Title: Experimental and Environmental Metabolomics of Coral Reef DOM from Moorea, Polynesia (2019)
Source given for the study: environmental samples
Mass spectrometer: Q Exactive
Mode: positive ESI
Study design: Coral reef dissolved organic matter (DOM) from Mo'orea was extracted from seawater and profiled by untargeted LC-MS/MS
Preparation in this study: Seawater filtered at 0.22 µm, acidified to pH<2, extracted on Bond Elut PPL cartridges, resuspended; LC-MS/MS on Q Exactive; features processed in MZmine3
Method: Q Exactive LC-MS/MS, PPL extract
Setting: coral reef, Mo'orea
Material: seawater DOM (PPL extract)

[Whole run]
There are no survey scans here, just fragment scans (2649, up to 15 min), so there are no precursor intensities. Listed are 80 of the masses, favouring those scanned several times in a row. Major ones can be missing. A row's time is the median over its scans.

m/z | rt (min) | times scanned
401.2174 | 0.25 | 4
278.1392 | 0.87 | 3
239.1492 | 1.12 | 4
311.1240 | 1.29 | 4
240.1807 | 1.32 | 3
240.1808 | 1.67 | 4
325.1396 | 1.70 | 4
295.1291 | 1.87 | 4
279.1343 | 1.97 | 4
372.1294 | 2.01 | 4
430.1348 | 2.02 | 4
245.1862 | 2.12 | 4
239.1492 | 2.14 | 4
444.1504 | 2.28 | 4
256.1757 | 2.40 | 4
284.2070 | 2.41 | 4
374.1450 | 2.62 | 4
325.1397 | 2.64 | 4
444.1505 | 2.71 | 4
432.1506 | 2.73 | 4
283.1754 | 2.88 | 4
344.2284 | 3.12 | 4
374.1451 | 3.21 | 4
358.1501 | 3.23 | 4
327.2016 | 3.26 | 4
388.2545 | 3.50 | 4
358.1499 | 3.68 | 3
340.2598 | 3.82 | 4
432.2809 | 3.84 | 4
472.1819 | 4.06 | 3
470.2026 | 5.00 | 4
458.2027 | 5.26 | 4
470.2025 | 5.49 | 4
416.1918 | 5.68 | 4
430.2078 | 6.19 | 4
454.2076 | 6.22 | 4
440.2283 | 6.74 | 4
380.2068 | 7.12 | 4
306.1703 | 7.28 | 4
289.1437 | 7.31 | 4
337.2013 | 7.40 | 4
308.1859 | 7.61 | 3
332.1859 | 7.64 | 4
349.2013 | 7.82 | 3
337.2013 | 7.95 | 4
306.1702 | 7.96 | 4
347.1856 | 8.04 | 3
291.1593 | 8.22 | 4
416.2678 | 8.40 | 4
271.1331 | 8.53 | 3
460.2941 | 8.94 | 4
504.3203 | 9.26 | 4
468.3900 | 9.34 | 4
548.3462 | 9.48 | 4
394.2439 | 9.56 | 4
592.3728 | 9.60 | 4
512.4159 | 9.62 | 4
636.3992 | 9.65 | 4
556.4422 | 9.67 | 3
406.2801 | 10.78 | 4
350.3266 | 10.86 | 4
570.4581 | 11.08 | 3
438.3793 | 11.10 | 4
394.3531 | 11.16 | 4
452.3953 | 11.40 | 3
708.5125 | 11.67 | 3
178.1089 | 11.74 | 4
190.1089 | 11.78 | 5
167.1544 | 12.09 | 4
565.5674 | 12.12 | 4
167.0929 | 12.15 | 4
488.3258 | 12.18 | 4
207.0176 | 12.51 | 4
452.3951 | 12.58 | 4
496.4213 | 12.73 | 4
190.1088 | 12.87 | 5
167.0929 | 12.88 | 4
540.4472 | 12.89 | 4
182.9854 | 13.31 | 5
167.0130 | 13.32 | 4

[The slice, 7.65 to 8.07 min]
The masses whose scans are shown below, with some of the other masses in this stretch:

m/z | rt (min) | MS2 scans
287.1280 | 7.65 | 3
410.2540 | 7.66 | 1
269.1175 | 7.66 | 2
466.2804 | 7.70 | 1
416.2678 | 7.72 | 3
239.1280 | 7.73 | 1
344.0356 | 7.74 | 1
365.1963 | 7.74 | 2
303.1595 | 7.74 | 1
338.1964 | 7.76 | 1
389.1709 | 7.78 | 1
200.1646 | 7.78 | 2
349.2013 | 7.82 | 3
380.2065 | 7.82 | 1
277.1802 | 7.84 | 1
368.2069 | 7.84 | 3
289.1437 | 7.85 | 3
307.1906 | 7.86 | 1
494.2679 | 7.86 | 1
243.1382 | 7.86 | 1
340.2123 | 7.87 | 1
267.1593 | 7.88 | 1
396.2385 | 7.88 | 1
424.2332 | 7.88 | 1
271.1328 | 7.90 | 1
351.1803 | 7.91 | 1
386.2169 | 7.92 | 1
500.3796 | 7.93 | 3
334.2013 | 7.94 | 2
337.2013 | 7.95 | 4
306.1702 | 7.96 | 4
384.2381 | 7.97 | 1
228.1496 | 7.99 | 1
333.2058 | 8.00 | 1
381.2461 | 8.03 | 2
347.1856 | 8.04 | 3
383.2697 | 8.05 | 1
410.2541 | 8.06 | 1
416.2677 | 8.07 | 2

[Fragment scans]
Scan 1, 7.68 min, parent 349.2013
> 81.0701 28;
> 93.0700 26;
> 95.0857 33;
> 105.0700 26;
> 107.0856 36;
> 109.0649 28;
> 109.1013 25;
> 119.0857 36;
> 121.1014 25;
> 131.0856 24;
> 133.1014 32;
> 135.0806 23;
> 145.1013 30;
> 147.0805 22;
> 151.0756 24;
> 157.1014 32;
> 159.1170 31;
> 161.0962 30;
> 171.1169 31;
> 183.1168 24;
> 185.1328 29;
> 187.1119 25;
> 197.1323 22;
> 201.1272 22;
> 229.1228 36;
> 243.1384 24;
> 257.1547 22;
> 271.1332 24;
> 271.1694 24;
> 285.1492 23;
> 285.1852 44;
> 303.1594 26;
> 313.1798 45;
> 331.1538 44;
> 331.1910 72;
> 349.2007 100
C20H29O5+; most likely C20H28O5 as [M+H]+. No structure assigned.
Peaks: m/z 81.0701 C6H9+; m/z 93.0700 C7H9+; m/z 95.0857 C7H11+; m/z 105.0700 C8H9+; m/z 107.0856 C8H11+; m/z 109.0649 C7H9O+; m/z 109.1013 C8H13+; m/z 119.0857 C9H11+; m/z 121.1014 C9H13+; m/z 131.0856 C10H11+; m/z 133.1014 C10H13+; m/z 135.0806 C9H11O+; m/z 145.1013 C11H13+; m/z 147.0805 C10H11O+; m/z 151.0756 C9H11O2+ (C11H18O3 lost); m/z 157.1014 C12H13+ (C8H16O5 lost); m/z 159.1170 C12H15+ (C8H14O5 lost); m/z 161.0962 C11H13O+ (C9H16O4 lost); m/z 171.1169 C13H15+ (C7H14O5 lost); m/z 183.1168 C14H15+ (C6H14O5 lost); m/z 185.1328 C14H17+ (C6H12O5 lost); m/z 187.1119 C13H15O+ (C7H14O4 lost); m/z 197.1323 C15H17+ (C5H12O5 lost); m/z 201.1272 C14H17O+ (C6H12O4 lost); m/z 229.1228 C15H17O2+ (C5H12O3 lost); m/z 243.1384 C16H19O2+ (C4H10O3 lost); m/z 257.1547 C17H21O2+ (C3H8O3 lost); m/z 271.1332 C17H19O3+; m/z 271.1694 C18H23O2+ (C2H6O3 lost); m/z 285.1492 C18H21O3+; m/z 285.1852 C19H25O2+ (CH2O2 + H2O lost); m/z 303.1594 C18H23O4+ (C2H6O lost); m/z 313.1798 C20H25O3+ (2 H2O lost); m/z 331.1910 C20H27O4+ (H2O lost); m/z 349.2007 C20H29O5+ (precursor)

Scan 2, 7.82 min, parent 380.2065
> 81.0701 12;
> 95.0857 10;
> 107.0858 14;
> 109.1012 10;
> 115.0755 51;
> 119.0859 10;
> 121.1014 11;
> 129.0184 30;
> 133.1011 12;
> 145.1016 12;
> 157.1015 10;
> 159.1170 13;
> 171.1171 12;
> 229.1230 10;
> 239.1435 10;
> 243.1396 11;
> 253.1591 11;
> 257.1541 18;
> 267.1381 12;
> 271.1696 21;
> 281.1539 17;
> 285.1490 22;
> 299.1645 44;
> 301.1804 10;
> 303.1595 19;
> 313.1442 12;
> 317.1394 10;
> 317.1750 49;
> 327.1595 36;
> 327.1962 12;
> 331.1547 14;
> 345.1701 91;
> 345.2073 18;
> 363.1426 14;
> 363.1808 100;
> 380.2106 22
C20H30NO6+; most likely C20H26O6 as [M+NH4]+. No structure assigned.
Peaks: m/z 81.0701 C6H9+; m/z 95.0857 C7H11+; m/z 107.0858 C8H11+; m/z 109.1012 C8H13+; m/z 115.0755 C6H11O2+; m/z 119.0859 C9H11+; m/z 121.1014 C9H13+; m/z 129.0184 C5H5O4+; m/z 133.1011 C10H13+; m/z 145.1016 C11H13+; m/z 157.1015 C12H13+; m/z 159.1170 C12H15+; m/z 171.1171 C13H15+; m/z 229.1230 C15H17O2+ (C5H13NO4 lost); m/z 239.1435 C17H19O+; m/z 253.1591 C18H21O+; m/z 257.1541 C17H21O2+ (C3H9NO4 lost); m/z 267.1381 C18H19O2+; m/z 271.1696 C18H23O2+ (C2H7NO4 lost); m/z 281.1539 C19H21O2+; m/z 285.1490 C18H21O3+; m/z 299.1645 C19H23O3+; m/z 301.1804 C19H25O3+ (CH5NO3 lost); m/z 303.1595 C18H23O4+ (C2H7NO2 lost); m/z 313.1442 C19H21O4+; m/z 317.1394 C18H21O5+; m/z 317.1750 C19H25O4+ (CH5NO2 lost); m/z 327.1595 C20H23O4+ (2 H2O + NH3 lost); m/z 331.1547 C19H23O5+; m/z 345.1701 C20H25O5+ (H2O + NH3 lost); m/z 363.1808 C20H27O6+ (NH3 lost); m/z 380.2106 C20H30NO6+ (precursor)

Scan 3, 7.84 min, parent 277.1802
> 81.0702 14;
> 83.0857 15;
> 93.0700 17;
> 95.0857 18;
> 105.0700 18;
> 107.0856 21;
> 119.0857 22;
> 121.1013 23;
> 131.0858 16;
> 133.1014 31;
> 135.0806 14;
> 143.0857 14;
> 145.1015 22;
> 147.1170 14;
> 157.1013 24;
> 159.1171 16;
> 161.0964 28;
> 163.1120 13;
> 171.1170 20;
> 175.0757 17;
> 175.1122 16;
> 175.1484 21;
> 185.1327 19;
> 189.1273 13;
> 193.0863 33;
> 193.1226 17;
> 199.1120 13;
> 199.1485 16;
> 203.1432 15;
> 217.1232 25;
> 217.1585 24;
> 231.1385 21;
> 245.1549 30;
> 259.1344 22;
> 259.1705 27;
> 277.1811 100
The ion is C17H25O3+.
Peaks: m/z 81.0702 C6H9+ (C11H16O3 lost); m/z 83.0857 C6H11+ (C11H14O3 lost); m/z 93.0700 C7H9+ (C10H16O3 lost); m/z 95.0857 C7H11+ (C10H14O3 lost); m/z 105.0700 C8H9+ (C9H16O3 lost); m/z 107.0856 C8H11+ (C9H14O3 lost); m/z 119.0857 C9H11+ (C8H14O3 lost); m/z 121.1013 C9H13+ (C8H12O3 lost); m/z 131.0858 C10H11+ (C7H14O3 lost); m/z 133.1014 C10H13+ (C7H12O3 lost); m/z 135.0806 C9H11O+ (C8H14O2 lost); m/z 143.0857 C11H11+ (C6H14O3 lost); m/z 145.1015 C11H13+ (C6H12O3 lost); m/z 147.1170 C11H15+ (C6H10O3 lost); m/z 157.1013 C12H13+ (C5H12O3 lost); m/z 159.1171 C12H15+ (C5H10O3 lost); m/z 161.0964 C11H13O+ (C6H12O2 lost); m/z 163.1120 C11H15O+ (C6H10O2 lost); m/z 171.1170 C13H15+ (C4H10O3 lost); m/z 175.0757 C11H11O2+ (C6H14O lost); m/z 175.1122 C12H15O+ (C5H10O2 lost); m/z 175.1484 C13H19+ (C4H6O3 lost); m/z 185.1327 C14H17+ (C3H8O3 lost); m/z 189.1273 C13H17O+ (C4H8O2 lost); m/z 193.0863 C11H13O3+ (C6H12 lost); m/z 193.1226 C12H17O2+ (C5H8O lost); m/z 199.1120 C14H15O+; m/z 199.1485 C15H19+ (C2H6O3 lost); m/z 203.1432 C14H19O+ (C3H6O2 lost); m/z 217.1232 C14H17O2+ (C3H8O lost); m/z 217.1585 C15H21O+ (C2H4O2 lost); m/z 231.1385 C15H19O2+ (C2H6O lost); m/z 245.1549 C16H21O2+ (CH4O lost); m/z 259.1705 C17H23O2+ (H2O lost); m/z 277.1811 C17H25O3+ (precursor)

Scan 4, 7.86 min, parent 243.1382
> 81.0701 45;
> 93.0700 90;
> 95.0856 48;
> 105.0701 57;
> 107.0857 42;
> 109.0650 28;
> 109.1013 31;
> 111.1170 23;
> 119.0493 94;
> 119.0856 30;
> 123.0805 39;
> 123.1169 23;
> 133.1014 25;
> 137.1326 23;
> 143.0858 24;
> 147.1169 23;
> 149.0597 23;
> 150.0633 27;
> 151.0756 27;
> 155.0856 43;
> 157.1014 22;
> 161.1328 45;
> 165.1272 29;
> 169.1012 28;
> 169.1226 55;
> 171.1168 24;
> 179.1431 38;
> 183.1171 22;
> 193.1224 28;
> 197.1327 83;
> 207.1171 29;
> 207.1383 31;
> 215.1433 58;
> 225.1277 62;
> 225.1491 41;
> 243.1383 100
The ion is C16H19O2+.
Peaks: m/z 81.0701 C6H9+ (C10H10O2 lost); m/z 93.0700 C7H9+ (C9H10O2 lost); m/z 95.0856 C7H11+ (C9H8O2 lost); m/z 105.0701 C8H9+ (C8H10O2 lost); m/z 107.0857 C8H11+ (C8H8O2 lost); m/z 109.0650 C7H9O+ (C9H10O lost); m/z 109.1013 C8H13+ (C8H6O2 lost); m/z 111.1170 C8H15+ (C8H4O2 lost); m/z 119.0493 C8H7O+ (C8H12O lost); m/z 119.0856 C9H11+ (C7H8O2 lost); m/z 123.0805 C8H11O+ (C8H8O lost); m/z 123.1169 C9H15+ (C7H4O2 lost); m/z 133.1014 C10H13+ (C6H6O2 lost); m/z 143.0858 C11H11+ (C5H8O2 lost); m/z 147.1169 C11H15+ (C5H4O2 lost); m/z 149.0597 C9H9O2+ (C7H10 lost); m/z 151.0756 C9H11O2+ (C7H8 lost); m/z 155.0856 C12H11+ (C4H8O2 lost); m/z 157.1014 C12H13+ (C4H6O2 lost); m/z 161.1328 C12H17+ (C4H2O2 lost); m/z 169.1012 C13H13+ (C3H6O2 lost); m/z 171.1168 C13H15+ (C3H4O2 lost); m/z 183.1171 C14H15+ (C2H4O2 lost); m/z 193.1224 C12H17O2+ (C4H2 lost); m/z 197.1327 C15H17+ (CH2O2 lost); m/z 207.1171 C16H15+ (2 H2O lost); m/z 215.1433 C15H19O+ (CO lost); m/z 225.1277 C16H17O+ (H2O lost); m/z 243.1383 C16H19O2+ (precursor)

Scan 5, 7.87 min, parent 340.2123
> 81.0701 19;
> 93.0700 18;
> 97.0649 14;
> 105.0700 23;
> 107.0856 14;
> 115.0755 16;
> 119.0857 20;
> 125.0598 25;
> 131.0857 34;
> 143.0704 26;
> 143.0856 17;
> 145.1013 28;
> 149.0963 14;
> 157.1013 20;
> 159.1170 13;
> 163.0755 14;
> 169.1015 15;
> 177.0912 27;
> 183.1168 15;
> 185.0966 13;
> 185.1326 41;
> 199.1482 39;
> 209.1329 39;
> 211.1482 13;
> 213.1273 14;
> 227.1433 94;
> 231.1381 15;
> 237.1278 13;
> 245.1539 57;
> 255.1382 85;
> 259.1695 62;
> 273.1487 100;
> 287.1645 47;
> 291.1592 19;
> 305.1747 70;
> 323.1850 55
C18H30NO5+; most likely C18H26O5 as [M+NH4]+. No structure assigned.
Peaks: m/z 81.0701 C6H9+; m/z 93.0700 C7H9+; m/z 97.0649 C6H9O+; m/z 105.0700 C8H9+; m/z 107.0856 C8H11+; m/z 115.0755 C6H11O2+; m/z 119.0857 C9H11+; m/z 125.0598 C7H9O2+; m/z 131.0857 C10H11+; m/z 143.0704 C7H11O3+ (C11H19NO2 lost); m/z 143.0856 C11H11+; m/z 145.1013 C11H13+ (C7H17NO5 lost); m/z 149.0963 C10H13O+ (C8H17NO4 lost); m/z 157.1013 C12H13+; m/z 159.1170 C12H15+ (C6H15NO5 lost); m/z 163.0755 C10H11O2+ (C8H19NO3 lost); m/z 169.1015 C13H13+; m/z 177.0912 C11H13O2+ (C7H17NO3 lost); m/z 183.1168 C14H15+; m/z 185.0966 C13H13O+; m/z 185.1326 C14H17+; m/z 199.1482 C15H19+; m/z 209.1329 C16H17+; m/z 211.1482 C16H19+; m/z 213.1273 C15H17O+; m/z 227.1433 C16H19O+; m/z 231.1381 C15H19O2+; m/z 237.1278 C17H17O+; m/z 245.1539 C16H21O2+; m/z 255.1382 C17H19O2+; m/z 259.1695 C17H23O2+; m/z 273.1487 C17H21O3+; m/z 287.1645 C18H23O3+ (2 H2O + NH3 lost); m/z 291.1592 C17H23O4+; m/z 305.1747 C18H25O4+ (H2O + NH3 lost); m/z 323.1850 C18H27O5+ (NH3 lost)

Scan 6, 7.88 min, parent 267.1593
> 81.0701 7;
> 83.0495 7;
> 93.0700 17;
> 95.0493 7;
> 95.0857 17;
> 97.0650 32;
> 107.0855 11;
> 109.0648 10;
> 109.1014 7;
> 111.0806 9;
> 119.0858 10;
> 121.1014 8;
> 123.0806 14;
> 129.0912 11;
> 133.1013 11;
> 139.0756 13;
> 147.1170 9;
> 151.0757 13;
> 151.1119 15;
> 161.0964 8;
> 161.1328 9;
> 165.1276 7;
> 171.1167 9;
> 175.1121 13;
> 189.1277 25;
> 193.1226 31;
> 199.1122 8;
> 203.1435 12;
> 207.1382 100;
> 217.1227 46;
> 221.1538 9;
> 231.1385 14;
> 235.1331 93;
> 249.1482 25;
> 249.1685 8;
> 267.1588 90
The ion is C15H23O4+.
Peaks: m/z 81.0701 C6H9+ (C9H14O4 lost); m/z 83.0495 C5H7O+ (C10H16O3 lost); m/z 93.0700 C7H9+ (C8H14O4 lost); m/z 95.0493 C6H7O+ (C9H16O3 lost); m/z 95.0857 C7H11+ (C8H12O4 lost); m/z 97.0650 C6H9O+ (C9H14O3 lost); m/z 107.0855 C8H11+ (C7H12O4 lost); m/z 109.0648 C7H9O+ (C8H14O3 lost); m/z 109.1014 C8H13+ (C7H10O4 lost); m/z 111.0806 C7H11O+ (C8H12O3 lost); m/z 119.0858 C9H11+ (C6H12O4 lost); m/z 121.1014 C9H13+ (C6H10O4 lost); m/z 123.0806 C8H11O+ (C7H12O3 lost); m/z 129.0912 C7H13O2+ (C8H10O2 lost); m/z 133.1013 C10H13+ (C5H10O4 lost); m/z 139.0756 C8H11O2+ (C7H12O2 lost); m/z 147.1170 C11H15+ (C4H8O4 lost); m/z 151.0757 C9H11O2+ (C6H12O2 lost); m/z 151.1119 C10H15O+ (C5H8O3 lost); m/z 161.0964 C11H13O+ (C4H10O3 lost); m/z 161.1328 C12H17+ (C3H6O4 lost); m/z 165.1276 C11H17O+ (C4H6O3 lost); m/z 171.1167 C13H15+; m/z 175.1121 C12H15O+ (C3H8O3 lost); m/z 189.1277 C13H17O+ (C2H6O3 lost); m/z 193.1226 C12H17O2+ (C3H6O2 lost); m/z 199.1122 C14H15O+; m/z 203.1435 C14H19O+ (CH2O2 + H2O lost); m/z 207.1382 C13H19O2+ (C2H4O2 lost); m/z 217.1227 C14H17O2+; m/z 221.1538 C14H21O2+ (CH2O2 lost); m/z 231.1385 C15H19O2+ (2 H2O lost); m/z 235.1331 C14H19O3+ (CH4O lost); m/z 249.1482 C15H21O3+ (H2O lost); m/z 267.1588 C15H23O4+ (precursor)

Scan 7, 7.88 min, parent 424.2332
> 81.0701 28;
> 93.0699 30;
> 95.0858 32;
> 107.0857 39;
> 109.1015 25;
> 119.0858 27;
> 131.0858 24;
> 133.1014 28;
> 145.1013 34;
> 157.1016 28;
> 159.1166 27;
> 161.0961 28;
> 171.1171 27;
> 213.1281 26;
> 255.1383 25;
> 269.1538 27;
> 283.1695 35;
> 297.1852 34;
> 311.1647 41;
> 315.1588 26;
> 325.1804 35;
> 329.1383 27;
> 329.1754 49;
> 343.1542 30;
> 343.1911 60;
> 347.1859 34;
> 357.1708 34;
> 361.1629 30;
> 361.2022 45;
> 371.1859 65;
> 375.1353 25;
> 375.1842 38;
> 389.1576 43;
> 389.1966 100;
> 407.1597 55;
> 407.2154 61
C22H34NO7+; most likely C22H30O7 as [M+NH4]+. No structure assigned.
Peaks: m/z 81.0701 C6H9+; m/z 93.0699 C7H9+; m/z 95.0858 C7H11+; m/z 107.0857 C8H11+; m/z 109.1015 C8H13+; m/z 119.0858 C9H11+; m/z 131.0858 C10H11+; m/z 133.1014 C10H13+; m/z 145.1013 C11H13+; m/z 157.1016 C12H13+; m/z 159.1166 C12H15+; m/z 161.0961 C11H13O+; m/z 171.1171 C13H15+; m/z 213.1281 C15H17O+; m/z 283.1695 C19H23O2+; m/z 297.1852 C20H25O2+; m/z 311.1647 C20H23O3+; m/z 315.1588 C19H23O4+; m/z 325.1804 C21H25O3+; m/z 329.1383 C19H21O5+; m/z 329.1754 C20H25O4+; m/z 343.1542 C20H23O5+; m/z 343.1911 C21H27O4+; m/z 347.1859 C20H27O5+ (C2H7NO2 lost); m/z 357.1708 C21H25O5+; m/z 361.2022 C21H29O5+ (CH5NO2 lost); m/z 371.1859 C22H27O5+ (2 H2O + NH3 lost); m/z 389.1966 C22H29O6+ (H2O + NH3 lost)

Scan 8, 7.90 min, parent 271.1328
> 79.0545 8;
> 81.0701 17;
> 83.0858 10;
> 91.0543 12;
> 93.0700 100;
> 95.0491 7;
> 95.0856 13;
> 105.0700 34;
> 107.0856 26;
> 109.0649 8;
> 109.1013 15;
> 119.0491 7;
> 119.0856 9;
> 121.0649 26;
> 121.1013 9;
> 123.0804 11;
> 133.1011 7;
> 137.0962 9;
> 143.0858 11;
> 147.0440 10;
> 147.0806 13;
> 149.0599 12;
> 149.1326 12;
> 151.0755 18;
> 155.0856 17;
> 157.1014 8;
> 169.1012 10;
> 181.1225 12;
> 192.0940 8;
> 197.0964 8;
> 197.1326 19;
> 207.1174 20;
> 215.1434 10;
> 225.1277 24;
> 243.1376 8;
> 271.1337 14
The ion is C17H19O3+.
Peaks: m/z 79.0545 C6H7+ (C11H12O3 lost); m/z 81.0701 C6H9+ (C11H10O3 lost); m/z 83.0858 C6H11+ (C11H8O3 lost); m/z 91.0543 C7H7+ (C10H12O3 lost); m/z 93.0700 C7H9+ (C10H10O3 lost); m/z 95.0491 C6H7O+ (C11H12O2 lost); m/z 95.0856 C7H11+ (C10H8O3 lost); m/z 105.0700 C8H9+ (C9H10O3 lost); m/z 107.0856 C8H11+ (C9H8O3 lost); m/z 109.0649 C7H9O+ (C10H10O2 lost); m/z 109.1013 C8H13+ (C9H6O3 lost); m/z 119.0491 C8H7O+ (C9H12O2 lost); m/z 119.0856 C9H11+ (C8H8O3 lost); m/z 121.0649 C8H9O+ (C9H10O2 lost); m/z 121.1013 C9H13+ (C8H6O3 lost); m/z 123.0804 C8H11O+ (C9H8O2 lost); m/z 133.1011 C10H13+ (C7H6O3 lost); m/z 137.0962 C9H13O+ (C8H6O2 lost); m/z 143.0858 C11H11+ (C6H8O3 lost); m/z 147.0440 C9H7O2+ (C8H12O lost); m/z 147.0806 C10H11O+ (C7H8O2 lost); m/z 149.0599 C9H9O2+ (C8H10O lost); m/z 151.0755 C9H11O2+ (C8H8O lost); m/z 155.0856 C12H11+ (C5H8O3 lost); m/z 157.1014 C12H13+ (C5H6O3 lost); m/z 169.1012 C13H13+ (C4H6O3 lost); m/z 197.0964 C14H13O+ (C3H6O2 lost); m/z 197.1326 C15H17+ (C2H2O3 lost); m/z 207.1174 C16H15+ (CH2O2 + H2O lost); m/z 215.1434 C15H19O+ (C2O2 lost); m/z 225.1277 C16H17O+ (CH2O2 lost); m/z 243.1376 C16H19O2+ (CO lost); m/z 271.1337 C17H19O3+ (precursor)

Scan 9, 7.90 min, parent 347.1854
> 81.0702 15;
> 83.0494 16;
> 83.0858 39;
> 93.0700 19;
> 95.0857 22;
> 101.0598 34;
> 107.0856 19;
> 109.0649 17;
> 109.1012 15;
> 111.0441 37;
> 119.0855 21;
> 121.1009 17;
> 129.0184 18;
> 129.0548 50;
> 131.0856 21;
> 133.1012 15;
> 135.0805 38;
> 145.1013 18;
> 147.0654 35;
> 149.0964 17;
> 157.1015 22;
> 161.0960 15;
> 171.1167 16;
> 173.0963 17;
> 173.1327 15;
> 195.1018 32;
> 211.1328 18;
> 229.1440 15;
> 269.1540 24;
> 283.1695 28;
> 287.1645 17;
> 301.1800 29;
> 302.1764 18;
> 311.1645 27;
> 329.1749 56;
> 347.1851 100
The ion is C20H27O5+.
Peaks: m/z 81.0702 C6H9+; m/z 83.0494 C5H7O+; m/z 83.0858 C6H11+; m/z 93.0700 C7H9+; m/z 95.0857 C7H11+; m/z 101.0598 C5H9O2+; m/z 107.0856 C8H11+; m/z 109.0649 C7H9O+; m/z 109.1012 C8H13+; m/z 111.0441 C6H7O2+; m/z 119.0855 C9H11+; m/z 121.1009 C9H13+; m/z 129.0184 C5H5O4+; m/z 129.0548 C6H9O3+; m/z 131.0856 C10H11+; m/z 133.1012 C10H13+; m/z 135.0805 C9H11O+; m/z 145.1013 C11H13+; m/z 147.0654 C6H11O4+; m/z 149.0964 C10H13O+ (C10H14O4 lost); m/z 157.1015 C12H13+ (C8H14O5 lost); m/z 161.0960 C11H13O+ (C9H14O4 lost); m/z 171.1167 C13H15+ (C7H12O5 lost); m/z 173.0963 C12H13O+ (C8H14O4 lost); m/z 173.1327 C13H17+ (C7H10O5 lost); m/z 195.1018 C11H15O3+ (C9H12O2 lost); m/z 211.1328 C12H19O3+ (C8H8O2 lost); m/z 229.1440 C12H21O4+ (C8H6O lost); m/z 269.1540 C18H21O2+ (C2H6O3 lost); m/z 283.1695 C19H23O2+ (CH2O2 + H2O lost); m/z 287.1645 C18H23O3+ (C2H4O2 lost); m/z 301.1800 C19H25O3+ (CH2O2 lost); m/z 311.1645 C20H23O3+ (2 H2O lost); m/z 329.1749 C20H25O4+ (H2O lost); m/z 347.1851 C20H27O5+ (precursor)

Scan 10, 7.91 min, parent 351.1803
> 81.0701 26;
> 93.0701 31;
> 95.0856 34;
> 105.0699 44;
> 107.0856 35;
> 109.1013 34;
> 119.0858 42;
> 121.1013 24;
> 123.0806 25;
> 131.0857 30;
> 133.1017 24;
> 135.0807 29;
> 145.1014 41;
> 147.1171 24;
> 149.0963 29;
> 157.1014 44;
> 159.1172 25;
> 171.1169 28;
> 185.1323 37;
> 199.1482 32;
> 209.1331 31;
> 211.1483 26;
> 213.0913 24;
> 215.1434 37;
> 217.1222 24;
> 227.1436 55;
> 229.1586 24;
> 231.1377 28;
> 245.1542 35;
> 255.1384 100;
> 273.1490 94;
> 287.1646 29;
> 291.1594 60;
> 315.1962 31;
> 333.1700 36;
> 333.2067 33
The ion is C19H27O6+.
Peaks: m/z 81.0701 C6H9+; m/z 93.0701 C7H9+; m/z 95.0856 C7H11+; m/z 105.0699 C8H9+; m/z 107.0856 C8H11+; m/z 109.1013 C8H13+; m/z 119.0858 C9H11+; m/z 121.1013 C9H13+; m/z 123.0806 C8H11O+; m/z 131.0857 C10H11+; m/z 133.1017 C10H13+; m/z 135.0807 C9H11O+; m/z 145.1014 C11H13+; m/z 147.1171 C11H15+; m/z 149.0963 C10H13O+; m/z 157.1014 C12H13+ (C7H14O6 lost); m/z 159.1172 C12H15+ (C7H12O6 lost); m/z 171.1169 C13H15+ (C6H12O6 lost); m/z 185.1323 C14H17+ (C5H10O6 lost); m/z 199.1482 C15H19+ (C4H8O6 lost); m/z 209.1331 C16H17+; m/z 211.1483 C16H19+ (C3H8O6 lost); m/z 215.1434 C15H19O+ (C4H8O5 lost); m/z 217.1222 C14H17O2+ (C5H10O4 lost); m/z 227.1436 C16H19O+ (C3H8O5 lost); m/z 229.1586 C16H21O+ (C3H6O5 lost); m/z 231.1377 C15H19O2+ (C4H8O4 lost); m/z 245.1542 C16H21O2+ (C3H6O4 lost); m/z 255.1384 C17H19O2+; m/z 273.1490 C17H21O3+ (C2H6O3 lost); m/z 287.1646 C18H23O3+ (CH2O2 + H2O lost); m/z 291.1594 C17H23O4+ (C2H4O2 lost); m/z 333.1700 C19H25O5+ (H2O lost)

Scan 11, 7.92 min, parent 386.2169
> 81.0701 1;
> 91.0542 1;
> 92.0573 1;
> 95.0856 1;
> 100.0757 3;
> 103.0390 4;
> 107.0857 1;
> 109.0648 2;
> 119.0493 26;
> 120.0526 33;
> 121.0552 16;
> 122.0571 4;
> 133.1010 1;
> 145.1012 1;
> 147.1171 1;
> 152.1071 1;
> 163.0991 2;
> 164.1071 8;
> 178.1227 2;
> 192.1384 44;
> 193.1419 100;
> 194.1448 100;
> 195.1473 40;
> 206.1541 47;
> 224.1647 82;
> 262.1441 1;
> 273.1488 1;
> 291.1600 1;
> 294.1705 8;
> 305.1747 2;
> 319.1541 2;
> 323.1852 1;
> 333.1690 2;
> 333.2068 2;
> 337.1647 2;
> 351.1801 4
Ion formula probably C19H32NO7+. This scan alone may not settle the call.

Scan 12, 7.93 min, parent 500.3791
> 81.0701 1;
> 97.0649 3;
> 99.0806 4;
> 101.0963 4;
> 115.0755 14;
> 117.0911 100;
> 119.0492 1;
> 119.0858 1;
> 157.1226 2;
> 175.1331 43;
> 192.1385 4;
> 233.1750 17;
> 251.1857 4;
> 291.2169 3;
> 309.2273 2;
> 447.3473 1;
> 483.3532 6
[M+NH4]+ of C24H50O9, probably PPG (8), CC(O)COC(C)COC(C)COC(C)COC(C)COC(C)COC(C)COC(C)CO. Likely class: Organooxygen compounds.
Chance of each structure for C24H50O9 [M+NH4]+: 0.77 PPG (8), CC(O)COC(C)COC(C)COC(C)COC(C)COC(C)COC(C)COC(C)CO; 0.05 OCCCOCCCOCCCOCCCOCCCOCCCOCCCOCCCO; 0.04 CC(O)COC(C)COC(C)COC(C)COCC(C)OCC(C)OCC(C)OCC(C)O; 0.14 not listed
Peaks: m/z 99.0806 C6H11O+; m/z 115.0755 C6H11O2+; m/z 117.0911 C6H13O2+; m/z 175.1331 C9H19O3+; m/z 192.1385 C12H18NO+; m/z 233.1750 C12H25O4+; m/z 483.3532 C24H51O9+ (NH3 lost)

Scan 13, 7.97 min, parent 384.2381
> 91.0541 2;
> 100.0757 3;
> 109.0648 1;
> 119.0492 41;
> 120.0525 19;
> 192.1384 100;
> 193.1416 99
The ion is C20H34NO6+. This scan alone may not settle the call.
Peaks: m/z 119.0492 C8H7O+; m/z 192.1384 C12H18NO+ (C8H16O5 lost)

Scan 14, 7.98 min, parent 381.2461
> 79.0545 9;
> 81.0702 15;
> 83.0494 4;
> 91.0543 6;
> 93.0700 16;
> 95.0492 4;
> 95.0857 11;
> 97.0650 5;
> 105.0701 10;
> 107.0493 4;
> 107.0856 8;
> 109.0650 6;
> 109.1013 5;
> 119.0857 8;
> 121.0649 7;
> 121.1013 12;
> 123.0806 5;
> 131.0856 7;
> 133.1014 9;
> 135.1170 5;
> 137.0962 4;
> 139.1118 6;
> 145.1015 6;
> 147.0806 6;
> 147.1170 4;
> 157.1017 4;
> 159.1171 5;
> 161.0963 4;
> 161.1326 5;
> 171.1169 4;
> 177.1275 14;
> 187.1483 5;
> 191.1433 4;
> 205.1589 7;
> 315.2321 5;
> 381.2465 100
Formula candidates: C22H37O3S+, score 0.57. Under C22H37O3S+: assigned product ions: 315.2321 C21H31O2+, 205.1589 C14H21O+, 191.1433 C13H19O+, 187.1483 C14H19+, 177.1275 C12H17O+, 171.1169 C13H15+, 161.1326 C12H17+, 161.0963 C11H13O+, 159.1171 C12H15+, 157.1017 C12H13+, 147.1170 C11H15+, 147.0806 C10H11O+, 145.1015 C11H13+, 139.1118 C9H15O+, 137.0962 C9H13O+, 135.1170 C10H15+, 133.1014 C10H13+, 131.0856 C10H11+, 123.0806 C8H11O+, 121.1013 C9H13+, 121.0649 C8H9O+, 119.0857 C9H11+, 109.1013 C8H13+, 109.0650 C7H9O+, 107.0856 C8H11+, 107.0493 C7H7O+, 105.0701 C8H9+, 97.0650 C6H9O+, 95.0857 C7H11+, 95.0492 C6H7O+, 93.0700 C7H9+, 91.0543 C7H7+, 83.0494 C5H7O+, 81.0702 C6H9+, 79.0545 C6H7+.

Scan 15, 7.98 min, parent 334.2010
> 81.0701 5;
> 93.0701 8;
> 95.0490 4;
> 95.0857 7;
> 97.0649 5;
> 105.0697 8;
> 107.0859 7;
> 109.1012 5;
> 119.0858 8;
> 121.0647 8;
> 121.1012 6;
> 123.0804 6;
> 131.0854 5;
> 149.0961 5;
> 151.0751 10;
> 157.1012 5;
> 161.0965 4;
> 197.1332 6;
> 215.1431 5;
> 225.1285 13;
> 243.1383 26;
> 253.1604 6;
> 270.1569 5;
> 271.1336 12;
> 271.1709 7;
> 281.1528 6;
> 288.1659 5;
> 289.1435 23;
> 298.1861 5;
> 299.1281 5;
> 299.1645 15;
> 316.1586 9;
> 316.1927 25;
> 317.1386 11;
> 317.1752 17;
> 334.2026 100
The ion is C19H28NO4+.
Peaks: m/z 81.0701 C6H9+; m/z 93.0701 C7H9+; m/z 95.0490 C6H7O+; m/z 95.0857 C7H11+; m/z 97.0649 C6H9O+; m/z 105.0697 C8H9+; m/z 107.0859 C8H11+; m/z 109.1012 C8H13+; m/z 119.0858 C9H11+; m/z 121.0647 C8H9O+; m/z 121.1012 C9H13+; m/z 123.0804 C8H11O+; m/z 131.0854 C10H11+; m/z 149.0961 C10H13O+ (C9H15NO3 lost); m/z 151.0751 C9H11O2+ (C10H17NO2 lost); m/z 157.1012 C12H13+ (C7H15NO4 lost); m/z 161.0965 C11H13O+ (C8H15NO3 lost); m/z 197.1332 C15H17+ (C4H11NO4 lost); m/z 215.1431 C15H19O+ (C4H9NO3 lost); m/z 225.1285 C16H17O+; m/z 243.1383 C16H19O2+ (C3H9NO2 lost); m/z 271.1336 C17H19O3+; m/z 289.1435 C17H21O4+ (C2H7N lost); m/z 299.1645 C19H23O3+ (H2O + NH3 lost); m/z 317.1752 C19H25O4+ (NH3 lost); m/z 334.2026 C19H28NO4+ (precursor)

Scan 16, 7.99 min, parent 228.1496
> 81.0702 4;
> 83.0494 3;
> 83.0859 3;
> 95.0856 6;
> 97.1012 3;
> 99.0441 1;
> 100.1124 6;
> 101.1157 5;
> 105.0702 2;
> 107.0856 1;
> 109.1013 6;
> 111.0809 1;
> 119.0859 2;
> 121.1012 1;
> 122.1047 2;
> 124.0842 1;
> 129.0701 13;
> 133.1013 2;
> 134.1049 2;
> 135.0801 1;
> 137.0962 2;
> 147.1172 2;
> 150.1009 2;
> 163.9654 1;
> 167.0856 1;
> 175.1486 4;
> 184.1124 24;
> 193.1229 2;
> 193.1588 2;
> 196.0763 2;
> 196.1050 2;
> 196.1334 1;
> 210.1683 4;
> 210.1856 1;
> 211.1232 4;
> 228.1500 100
Ion formula probably C14H18N3+.
Peaks: m/z 81.0702 C6H9+ (C8H9N3 lost); m/z 83.0859 C6H11+ (C8H7N3 lost); m/z 95.0856 C7H11+ (C7H7N3 lost); m/z 97.1012 C7H13+ (C7H5N3 lost); m/z 100.1124 C6H14N+ (C8H4N2 lost); m/z 105.0702 C8H9+ (C6H9N3 lost); m/z 107.0856 C8H11+ (C6H7N3 lost); m/z 109.1013 C8H13+ (C6H5N3 lost); m/z 119.0859 C9H11+ (C5H7N3 lost); m/z 121.1012 C9H13+ (C5H5N3 lost); m/z 129.0701 C10H9+ (C4H9N3 lost); m/z 133.1013 C10H13+ (C4H5N3 lost); m/z 147.1172 C11H15+ (C3H3N3 lost); m/z 167.0856 C13H11+ (CH7N3 lost); m/z 184.1124 C13H14N+ (CH4N2 lost); m/z 211.1232 C14H15N2+ (NH3 lost); m/z 228.1500 C14H18N3+ (precursor)

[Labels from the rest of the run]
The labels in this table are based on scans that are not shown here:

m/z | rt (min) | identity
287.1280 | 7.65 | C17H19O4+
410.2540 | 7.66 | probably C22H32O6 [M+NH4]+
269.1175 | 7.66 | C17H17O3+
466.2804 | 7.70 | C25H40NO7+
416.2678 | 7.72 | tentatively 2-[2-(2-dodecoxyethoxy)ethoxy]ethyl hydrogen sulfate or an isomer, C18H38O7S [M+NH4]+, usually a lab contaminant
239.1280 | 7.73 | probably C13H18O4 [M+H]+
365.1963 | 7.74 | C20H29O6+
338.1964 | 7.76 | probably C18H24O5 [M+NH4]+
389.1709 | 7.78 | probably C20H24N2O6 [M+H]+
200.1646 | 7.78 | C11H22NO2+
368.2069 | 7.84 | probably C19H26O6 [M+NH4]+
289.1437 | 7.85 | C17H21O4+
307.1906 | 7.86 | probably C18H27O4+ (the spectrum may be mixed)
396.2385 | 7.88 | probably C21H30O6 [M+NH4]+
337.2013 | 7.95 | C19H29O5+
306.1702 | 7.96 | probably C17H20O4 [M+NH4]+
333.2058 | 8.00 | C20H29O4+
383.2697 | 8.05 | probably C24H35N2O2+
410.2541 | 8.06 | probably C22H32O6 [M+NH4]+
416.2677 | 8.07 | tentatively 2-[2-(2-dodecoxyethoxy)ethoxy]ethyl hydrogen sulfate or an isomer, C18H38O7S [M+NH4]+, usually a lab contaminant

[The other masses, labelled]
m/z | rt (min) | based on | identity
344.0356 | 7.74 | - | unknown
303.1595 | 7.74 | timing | probably [M+H-H2O]+ of the molecule that gives 338.1964 (C18H24O5)
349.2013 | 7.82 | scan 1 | probably C20H28O5 [M+H]+
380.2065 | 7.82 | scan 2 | probably C20H26O6 [M+NH4]+
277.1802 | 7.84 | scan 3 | C17H25O3+
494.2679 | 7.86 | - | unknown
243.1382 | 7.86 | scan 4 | C16H19O2+
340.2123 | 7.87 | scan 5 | probably C18H26O5 [M+NH4]+
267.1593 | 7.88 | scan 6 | C15H23O4+
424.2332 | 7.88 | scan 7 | probably C22H30O7 [M+NH4]+
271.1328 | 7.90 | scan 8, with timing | probably [M+H-H2O]+ of the molecule that gives 306.1702 (C17H20O4)
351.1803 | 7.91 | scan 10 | C19H27O6+
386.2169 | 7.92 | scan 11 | tentatively C19H32NO7+
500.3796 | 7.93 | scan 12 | likely PPG (8), C24H50O9 [M+NH4]+, usually a lab contaminant
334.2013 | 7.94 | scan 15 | C19H28NO4+
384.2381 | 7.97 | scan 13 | probably C20H34NO6+
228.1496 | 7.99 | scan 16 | tentatively C14H18N3+
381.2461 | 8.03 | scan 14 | unknown
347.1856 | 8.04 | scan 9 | C20H27O5+

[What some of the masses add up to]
- At 7.76 min, 2 masses probably come from one molecule, C18H24O5: 338.1964 [M+NH4]+ and 303.1595 [M+H-H2O]+.
- At 7.96 min, 2 masses probably come from one molecule, C17H20O4: 306.1702 [M+NH4]+ and 271.1328 [M+H-H2O]+.